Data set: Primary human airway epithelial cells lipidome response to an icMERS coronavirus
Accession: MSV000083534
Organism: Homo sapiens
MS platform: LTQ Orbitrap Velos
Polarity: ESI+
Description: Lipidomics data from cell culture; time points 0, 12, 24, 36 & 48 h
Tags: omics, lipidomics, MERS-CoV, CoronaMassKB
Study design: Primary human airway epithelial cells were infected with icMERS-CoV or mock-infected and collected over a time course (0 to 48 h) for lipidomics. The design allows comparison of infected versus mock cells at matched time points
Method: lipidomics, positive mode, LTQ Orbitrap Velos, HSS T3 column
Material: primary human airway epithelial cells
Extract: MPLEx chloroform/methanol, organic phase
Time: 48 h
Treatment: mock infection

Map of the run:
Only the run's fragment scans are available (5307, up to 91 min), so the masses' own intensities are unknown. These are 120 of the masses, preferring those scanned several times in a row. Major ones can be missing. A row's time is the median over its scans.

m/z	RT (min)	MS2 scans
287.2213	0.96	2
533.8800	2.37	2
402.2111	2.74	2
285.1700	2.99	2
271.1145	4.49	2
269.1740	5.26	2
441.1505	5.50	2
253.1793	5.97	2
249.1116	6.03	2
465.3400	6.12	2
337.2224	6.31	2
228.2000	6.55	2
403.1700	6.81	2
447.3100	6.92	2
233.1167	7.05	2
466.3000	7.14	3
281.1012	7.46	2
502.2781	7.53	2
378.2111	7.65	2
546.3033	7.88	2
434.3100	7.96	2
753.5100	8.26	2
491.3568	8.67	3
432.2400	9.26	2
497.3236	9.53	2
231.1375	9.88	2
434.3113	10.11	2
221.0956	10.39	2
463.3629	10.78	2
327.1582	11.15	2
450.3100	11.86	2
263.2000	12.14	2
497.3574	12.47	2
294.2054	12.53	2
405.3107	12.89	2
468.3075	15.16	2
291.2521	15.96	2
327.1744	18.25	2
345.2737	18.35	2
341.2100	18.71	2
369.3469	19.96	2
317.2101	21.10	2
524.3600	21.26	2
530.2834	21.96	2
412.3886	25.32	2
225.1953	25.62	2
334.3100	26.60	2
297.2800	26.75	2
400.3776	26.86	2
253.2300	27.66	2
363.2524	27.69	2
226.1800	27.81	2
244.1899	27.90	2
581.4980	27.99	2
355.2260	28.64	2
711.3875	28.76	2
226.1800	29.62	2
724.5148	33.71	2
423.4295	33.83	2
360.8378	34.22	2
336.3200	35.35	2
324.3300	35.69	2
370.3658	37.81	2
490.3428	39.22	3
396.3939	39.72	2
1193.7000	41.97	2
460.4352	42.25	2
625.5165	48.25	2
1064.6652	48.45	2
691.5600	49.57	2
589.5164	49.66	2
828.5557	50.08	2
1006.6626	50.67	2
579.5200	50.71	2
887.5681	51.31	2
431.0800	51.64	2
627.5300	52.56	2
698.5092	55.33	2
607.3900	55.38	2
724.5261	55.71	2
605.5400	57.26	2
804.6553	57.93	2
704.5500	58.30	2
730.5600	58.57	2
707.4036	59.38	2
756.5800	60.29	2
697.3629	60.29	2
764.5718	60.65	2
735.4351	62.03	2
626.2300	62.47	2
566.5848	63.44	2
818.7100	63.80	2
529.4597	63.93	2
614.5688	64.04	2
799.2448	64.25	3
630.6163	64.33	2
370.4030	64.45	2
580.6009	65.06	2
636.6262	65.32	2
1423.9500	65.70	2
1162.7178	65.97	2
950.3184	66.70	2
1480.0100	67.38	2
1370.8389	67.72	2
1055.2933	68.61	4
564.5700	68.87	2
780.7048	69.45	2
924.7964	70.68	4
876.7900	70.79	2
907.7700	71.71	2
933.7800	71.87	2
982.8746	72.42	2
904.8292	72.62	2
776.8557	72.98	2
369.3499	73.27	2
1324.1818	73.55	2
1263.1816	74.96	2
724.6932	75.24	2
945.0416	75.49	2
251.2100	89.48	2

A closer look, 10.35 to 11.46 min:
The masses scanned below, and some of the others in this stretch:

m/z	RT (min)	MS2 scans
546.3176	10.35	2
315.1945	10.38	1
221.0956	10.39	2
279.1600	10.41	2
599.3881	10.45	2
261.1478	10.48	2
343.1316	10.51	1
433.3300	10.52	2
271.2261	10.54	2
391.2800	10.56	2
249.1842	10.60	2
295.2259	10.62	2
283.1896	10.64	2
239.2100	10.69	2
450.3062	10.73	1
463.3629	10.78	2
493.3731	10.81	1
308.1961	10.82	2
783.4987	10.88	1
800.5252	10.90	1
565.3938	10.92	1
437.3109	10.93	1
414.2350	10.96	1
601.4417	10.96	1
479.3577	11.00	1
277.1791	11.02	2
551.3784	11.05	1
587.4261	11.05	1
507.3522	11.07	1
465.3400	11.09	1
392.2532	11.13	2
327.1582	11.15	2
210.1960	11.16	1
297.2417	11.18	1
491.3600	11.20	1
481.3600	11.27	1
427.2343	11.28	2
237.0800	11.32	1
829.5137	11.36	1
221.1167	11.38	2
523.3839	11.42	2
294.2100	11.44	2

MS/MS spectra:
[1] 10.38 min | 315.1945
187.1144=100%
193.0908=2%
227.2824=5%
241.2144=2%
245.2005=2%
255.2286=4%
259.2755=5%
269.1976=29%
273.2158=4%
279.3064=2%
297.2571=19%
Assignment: Ion formula C20H27O3+; adduct and structure open. A better scan would help confirm this. Much of the strong signal is not assigned to this ion.

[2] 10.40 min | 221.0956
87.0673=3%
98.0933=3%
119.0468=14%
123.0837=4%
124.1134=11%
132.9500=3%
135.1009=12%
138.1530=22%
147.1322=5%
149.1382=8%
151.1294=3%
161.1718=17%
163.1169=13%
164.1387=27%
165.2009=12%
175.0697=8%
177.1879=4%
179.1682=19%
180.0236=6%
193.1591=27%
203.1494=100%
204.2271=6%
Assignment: Ion formula C16H13O+; adduct and structure open. A better scan would help confirm this. Much of the strong signal is not assigned to this ion.

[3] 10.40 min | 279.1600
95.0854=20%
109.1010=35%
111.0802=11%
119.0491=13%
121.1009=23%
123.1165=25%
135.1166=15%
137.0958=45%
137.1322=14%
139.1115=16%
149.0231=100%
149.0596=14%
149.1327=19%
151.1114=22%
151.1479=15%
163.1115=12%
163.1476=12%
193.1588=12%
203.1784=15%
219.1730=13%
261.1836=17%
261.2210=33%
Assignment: Fragments with one fitting formula: 163.1476 C12H19+, 163.1115 C11H15O+, 151.1479 C11H19+, 149.1327 C11H17+, 139.1115 C9H15O+, 137.1322 C10H17+, 135.1166 C10H15+, 123.1165 C9H15+, 121.1009 C9H13+, 109.1010 C8H13+, 95.0854 C7H11+. Tentative formulas, best first: C13H27O4S+, score 0.14.

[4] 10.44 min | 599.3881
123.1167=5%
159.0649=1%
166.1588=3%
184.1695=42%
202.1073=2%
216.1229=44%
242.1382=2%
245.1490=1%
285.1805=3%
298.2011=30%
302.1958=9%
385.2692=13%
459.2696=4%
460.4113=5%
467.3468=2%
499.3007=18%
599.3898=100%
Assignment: Fragments with one fitting formula: 166.1588 C11H20N+, 123.1167 C9H15+. Tentative formulas, best first: C31H55N2O9+, score 0.42.

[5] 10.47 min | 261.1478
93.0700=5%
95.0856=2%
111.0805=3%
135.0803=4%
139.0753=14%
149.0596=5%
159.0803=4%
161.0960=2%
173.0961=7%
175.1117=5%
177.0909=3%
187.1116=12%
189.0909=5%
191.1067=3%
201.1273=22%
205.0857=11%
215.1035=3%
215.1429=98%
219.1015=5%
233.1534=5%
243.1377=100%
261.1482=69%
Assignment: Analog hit: parthenolide | C=C1C(=O)OC2C1CCC(C)=CCCC1(C)OC21 | [M+H-H2O]+ | delta +30.0106 | +CH2O. Ion formula C16H21O3+. The scaffold is a hypothesis.
Peaks: m/z 93.0700 C7H9+ | m/z 95.0856 C7H11+ | m/z 111.0805 C7H11O+ | m/z 135.0803 C9H11O+ | m/z 149.0596 C9H9O2+ | m/z 159.0803 C11H11O+ | m/z 161.0960 C11H13O+ | m/z 173.0961 C12H13O+ (loss of C4H8O2) | m/z 175.1117 C12H15O+ (loss of C4H6O2) | m/z 177.0909 C11H13O2+ (loss of C5H8O) | m/z 187.1116 C13H15O+ (loss of C3H6O2) | m/z 189.0909 C12H13O2+ (loss of C4H8O) | m/z 191.1067 C12H15O2+ (loss of C4H6O) | m/z 201.1273 C14H17O+ (loss of C2H4O2) | m/z 205.0857 C12H13O3+ (loss of C4H8) | m/z 215.1429 C15H19O+ (loss of CH2O2) | m/z 219.1015 C13H15O3+ (loss of C3H6) | m/z 233.1534 C15H21O2+ (loss of CO) | m/z 243.1377 C16H19O2+ (loss of H2O) | m/z 261.1482 C16H21O3+ (precursor)

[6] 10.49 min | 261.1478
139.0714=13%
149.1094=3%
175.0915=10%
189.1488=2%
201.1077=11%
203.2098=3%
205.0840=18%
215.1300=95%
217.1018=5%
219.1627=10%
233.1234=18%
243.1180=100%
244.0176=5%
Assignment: Ion formula C16H21O3+; adduct and structure open. A better scan would help confirm this. Much of the strong signal is not assigned to this ion.

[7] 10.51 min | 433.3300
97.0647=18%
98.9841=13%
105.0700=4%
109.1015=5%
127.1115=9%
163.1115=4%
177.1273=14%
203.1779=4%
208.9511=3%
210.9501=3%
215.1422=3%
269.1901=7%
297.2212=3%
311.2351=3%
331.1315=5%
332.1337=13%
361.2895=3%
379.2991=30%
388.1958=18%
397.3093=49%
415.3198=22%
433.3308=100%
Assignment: Ion formula C27H45O4+; adduct and structure open. Likely class: Steroids and steroid derivatives.
Ranked candidates for C27H44O4 [M+H]+: Calcitetrol, C=C1C(=CC=C2CCCC3(C)C2CCC3C(C)CCC(O)C(C)(C)O)CC(O)CC1O: 0.25 | CC(CCC(O)C(C)(C)O)C1CCC2C3C(=O)C=C4CC(O)CCC4(C)C3CCC12C: 0.07 | 7alpha,12alpha,26-trihydroxycholest-4-en-3-one, CC(CO)CCCC(C)C1CCC2C3C(O)CC4=CC(=O)CCC4(C)C3CC(O)C12C: 0.05 | other: 0.63
Peaks: m/z 97.0647 C6H9O+ | m/z 105.0700 C8H9+ | m/z 109.1015 C8H13+ | m/z 127.1115 C8H15O+ | m/z 163.1115 C11H15O+ | m/z 177.1273 C12H17O+ | m/z 215.1422 C15H19O+ | m/z 361.2895 C27H37+ | m/z 379.2991 C27H39O+ (loss of 3 H2O) | m/z 397.3093 C27H41O2+ (loss of 2 H2O) | m/z 415.3198 C27H43O3+ (loss of H2O) | m/z 433.3308 C27H45O4+ (precursor)

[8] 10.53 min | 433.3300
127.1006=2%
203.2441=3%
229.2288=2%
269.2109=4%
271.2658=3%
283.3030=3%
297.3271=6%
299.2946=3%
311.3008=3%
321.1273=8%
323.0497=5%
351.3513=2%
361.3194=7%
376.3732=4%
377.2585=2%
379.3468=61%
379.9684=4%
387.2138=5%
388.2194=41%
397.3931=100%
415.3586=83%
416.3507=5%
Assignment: Ion formula C27H45O4+; adduct and structure open. A better scan would help confirm this. Much of the strong signal is not assigned to this ion.

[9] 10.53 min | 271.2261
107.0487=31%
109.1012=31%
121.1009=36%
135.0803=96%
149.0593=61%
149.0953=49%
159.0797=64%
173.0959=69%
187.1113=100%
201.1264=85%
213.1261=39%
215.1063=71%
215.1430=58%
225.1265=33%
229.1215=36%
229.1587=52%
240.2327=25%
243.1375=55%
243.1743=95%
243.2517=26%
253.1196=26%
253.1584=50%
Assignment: Fragments with one fitting formula: 109.1012 C8H13+.

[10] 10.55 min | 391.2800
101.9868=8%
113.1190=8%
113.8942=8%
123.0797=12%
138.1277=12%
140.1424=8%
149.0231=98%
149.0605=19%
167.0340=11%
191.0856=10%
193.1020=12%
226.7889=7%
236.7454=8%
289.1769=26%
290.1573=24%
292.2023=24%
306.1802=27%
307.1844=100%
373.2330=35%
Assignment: Fragments with one fitting formula: 140.1424 C9H18N+, 138.1277 C9H16N+.

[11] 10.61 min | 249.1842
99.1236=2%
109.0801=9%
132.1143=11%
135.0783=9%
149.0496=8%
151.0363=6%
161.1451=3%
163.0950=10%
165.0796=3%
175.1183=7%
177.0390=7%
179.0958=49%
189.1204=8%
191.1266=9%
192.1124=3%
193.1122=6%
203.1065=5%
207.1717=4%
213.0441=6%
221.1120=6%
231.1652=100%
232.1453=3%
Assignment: Ion formula C16H25O2+; adduct and structure open. A better scan would help confirm this. Much of the strong signal is not assigned to this ion.

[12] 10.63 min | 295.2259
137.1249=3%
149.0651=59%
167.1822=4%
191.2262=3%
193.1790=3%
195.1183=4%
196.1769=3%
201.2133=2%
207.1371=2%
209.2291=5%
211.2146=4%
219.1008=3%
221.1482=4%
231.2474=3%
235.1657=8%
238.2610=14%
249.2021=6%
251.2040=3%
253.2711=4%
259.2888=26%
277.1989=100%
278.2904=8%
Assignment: Ion formula C18H31O3+; adduct and structure open. A better scan would help confirm this. Much of the strong signal is not assigned to this ion.

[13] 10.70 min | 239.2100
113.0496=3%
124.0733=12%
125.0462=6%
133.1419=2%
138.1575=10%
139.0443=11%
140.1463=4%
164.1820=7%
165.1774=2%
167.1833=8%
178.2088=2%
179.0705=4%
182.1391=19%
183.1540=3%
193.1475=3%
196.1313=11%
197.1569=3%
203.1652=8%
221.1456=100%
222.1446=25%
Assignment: Ion formula C14H27N2O+; adduct and structure open. A better scan would help confirm this. Much of the strong signal is not assigned to this ion.

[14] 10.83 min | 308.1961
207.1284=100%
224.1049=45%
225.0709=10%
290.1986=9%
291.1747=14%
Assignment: Ion formula C16H26N3O3+; adduct and structure open. A better scan would help confirm this. Much of the strong signal is not assigned to this ion.

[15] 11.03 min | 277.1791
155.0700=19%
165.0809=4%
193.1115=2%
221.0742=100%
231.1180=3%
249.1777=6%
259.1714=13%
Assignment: Ion formula C17H25O3+; adduct and structure open. A better scan would help confirm this. Much of the strong signal is not assigned to this ion.

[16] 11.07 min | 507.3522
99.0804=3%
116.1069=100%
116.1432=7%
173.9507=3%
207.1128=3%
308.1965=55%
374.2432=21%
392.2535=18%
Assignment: Fragments with one fitting formula: 116.1432 C7H18N+, 116.1069 C6H14NO+. Tentative formulas, best first: C27H47N4O5+, score 0.26.

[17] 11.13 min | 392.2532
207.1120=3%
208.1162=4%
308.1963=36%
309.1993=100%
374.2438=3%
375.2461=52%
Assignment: Best ion formula, uncertain: C21H34N3O4+. A better scan would help confirm this. Much of the strong signal is not assigned to this ion.

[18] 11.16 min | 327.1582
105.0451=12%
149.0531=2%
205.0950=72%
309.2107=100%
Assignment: Ion formula C20H23O4+; adduct and structure open. A better scan would help confirm this. Much of the strong signal is not assigned to this ion.

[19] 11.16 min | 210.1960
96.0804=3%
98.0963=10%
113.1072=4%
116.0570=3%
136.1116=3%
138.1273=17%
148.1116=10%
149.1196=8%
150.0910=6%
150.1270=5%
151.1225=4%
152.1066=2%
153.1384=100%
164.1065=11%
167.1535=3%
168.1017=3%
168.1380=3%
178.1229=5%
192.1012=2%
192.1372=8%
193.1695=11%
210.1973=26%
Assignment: Likely formula C12H23N3 ([M+H]+, ion C12H24N3+).
Peaks: m/z 98.0963 C6H12N+ | m/z 138.1273 C9H16N+ (loss of C3H8N2) | m/z 150.1270 C10H16N+ (loss of C2H8N2) | m/z 151.1225 C9H15N2+ (loss of C3H9N) | m/z 153.1384 C9H17N2+ (loss of C3H7N) | m/z 193.1695 C12H21N2+ (loss of NH3) | m/z 210.1973 C12H24N3+ (precursor)

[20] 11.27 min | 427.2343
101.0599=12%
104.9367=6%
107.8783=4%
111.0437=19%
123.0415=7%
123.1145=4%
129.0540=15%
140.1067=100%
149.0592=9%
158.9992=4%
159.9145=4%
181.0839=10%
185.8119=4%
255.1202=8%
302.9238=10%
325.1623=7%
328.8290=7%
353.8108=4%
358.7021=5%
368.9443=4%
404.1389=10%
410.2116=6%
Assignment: Fragments with one fitting formula: 101.0599 C5H9O2+. Tentative formulas, best first: C20H35N4O4S+, score 0.15.

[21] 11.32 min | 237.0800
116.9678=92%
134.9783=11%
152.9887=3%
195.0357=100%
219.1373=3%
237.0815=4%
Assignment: Reads as inorganic or metal-containing ion.

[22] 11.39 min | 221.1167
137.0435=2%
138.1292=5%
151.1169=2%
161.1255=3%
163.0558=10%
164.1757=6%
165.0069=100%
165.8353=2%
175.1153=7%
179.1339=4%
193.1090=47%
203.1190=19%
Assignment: Ion formula C13H17O3+; adduct and structure open. A better scan would help confirm this. Much of the strong signal is not assigned to this ion.

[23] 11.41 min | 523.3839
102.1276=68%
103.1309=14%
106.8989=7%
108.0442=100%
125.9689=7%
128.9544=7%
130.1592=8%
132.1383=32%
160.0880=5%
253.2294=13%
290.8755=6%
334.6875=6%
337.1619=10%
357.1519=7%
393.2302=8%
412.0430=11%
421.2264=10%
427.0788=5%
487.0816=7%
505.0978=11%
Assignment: Fragments with one fitting formula: 132.1383 C7H18NO+, 130.1592 C8H20N+, 102.1276 C6H16N+.

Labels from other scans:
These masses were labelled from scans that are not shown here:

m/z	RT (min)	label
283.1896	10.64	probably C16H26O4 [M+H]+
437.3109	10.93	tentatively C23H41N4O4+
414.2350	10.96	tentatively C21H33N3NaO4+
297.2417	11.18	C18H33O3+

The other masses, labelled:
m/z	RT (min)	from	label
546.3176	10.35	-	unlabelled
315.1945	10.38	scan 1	probably C20H27O3+ (the spectrum may be mixed)
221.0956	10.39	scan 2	probably C16H13O+ (the spectrum may be mixed)
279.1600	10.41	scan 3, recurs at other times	unlabelled (perhaps background, or a peak's tail)
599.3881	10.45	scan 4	unlabelled
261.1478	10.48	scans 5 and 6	C16H21O3+
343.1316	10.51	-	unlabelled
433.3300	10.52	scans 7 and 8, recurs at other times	C27H45O4+ (perhaps background, or a peak's tail)
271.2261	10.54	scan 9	unlabelled
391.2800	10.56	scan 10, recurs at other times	unlabelled (perhaps background, or a peak's tail)
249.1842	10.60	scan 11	probably C16H25O2+ (the spectrum may be mixed)
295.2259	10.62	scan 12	probably C18H31O3+ (the spectrum may be mixed)
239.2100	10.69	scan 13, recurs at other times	probably C14H27N2O+ (the spectrum may be mixed) (perhaps background, or a peak's tail)
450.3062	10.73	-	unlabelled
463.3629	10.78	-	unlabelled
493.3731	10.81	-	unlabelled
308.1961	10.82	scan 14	probably C16H26N3O3+ (the spectrum may be mixed)
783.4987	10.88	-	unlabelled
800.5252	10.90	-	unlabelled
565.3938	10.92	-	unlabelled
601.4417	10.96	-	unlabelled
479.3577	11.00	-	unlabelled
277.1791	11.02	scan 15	probably C17H25O3+ (the spectrum may be mixed)
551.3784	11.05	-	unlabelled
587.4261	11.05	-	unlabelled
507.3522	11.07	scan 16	unlabelled
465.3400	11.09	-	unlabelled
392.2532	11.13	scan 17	tentatively C21H34N3O4+ (the spectrum may be mixed)
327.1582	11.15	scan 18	probably C20H23O4+ (the spectrum may be mixed)
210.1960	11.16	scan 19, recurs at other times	probably C12H23N3 [M+H]+ (perhaps background, or a peak's tail)
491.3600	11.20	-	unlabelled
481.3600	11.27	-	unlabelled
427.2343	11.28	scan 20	unlabelled
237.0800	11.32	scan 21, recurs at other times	probably an inorganic or metal-containing ion (perhaps background, or a peak's tail)
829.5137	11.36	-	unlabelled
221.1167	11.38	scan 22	probably C13H17O3+ (the spectrum may be mixed)
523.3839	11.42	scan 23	unlabelled
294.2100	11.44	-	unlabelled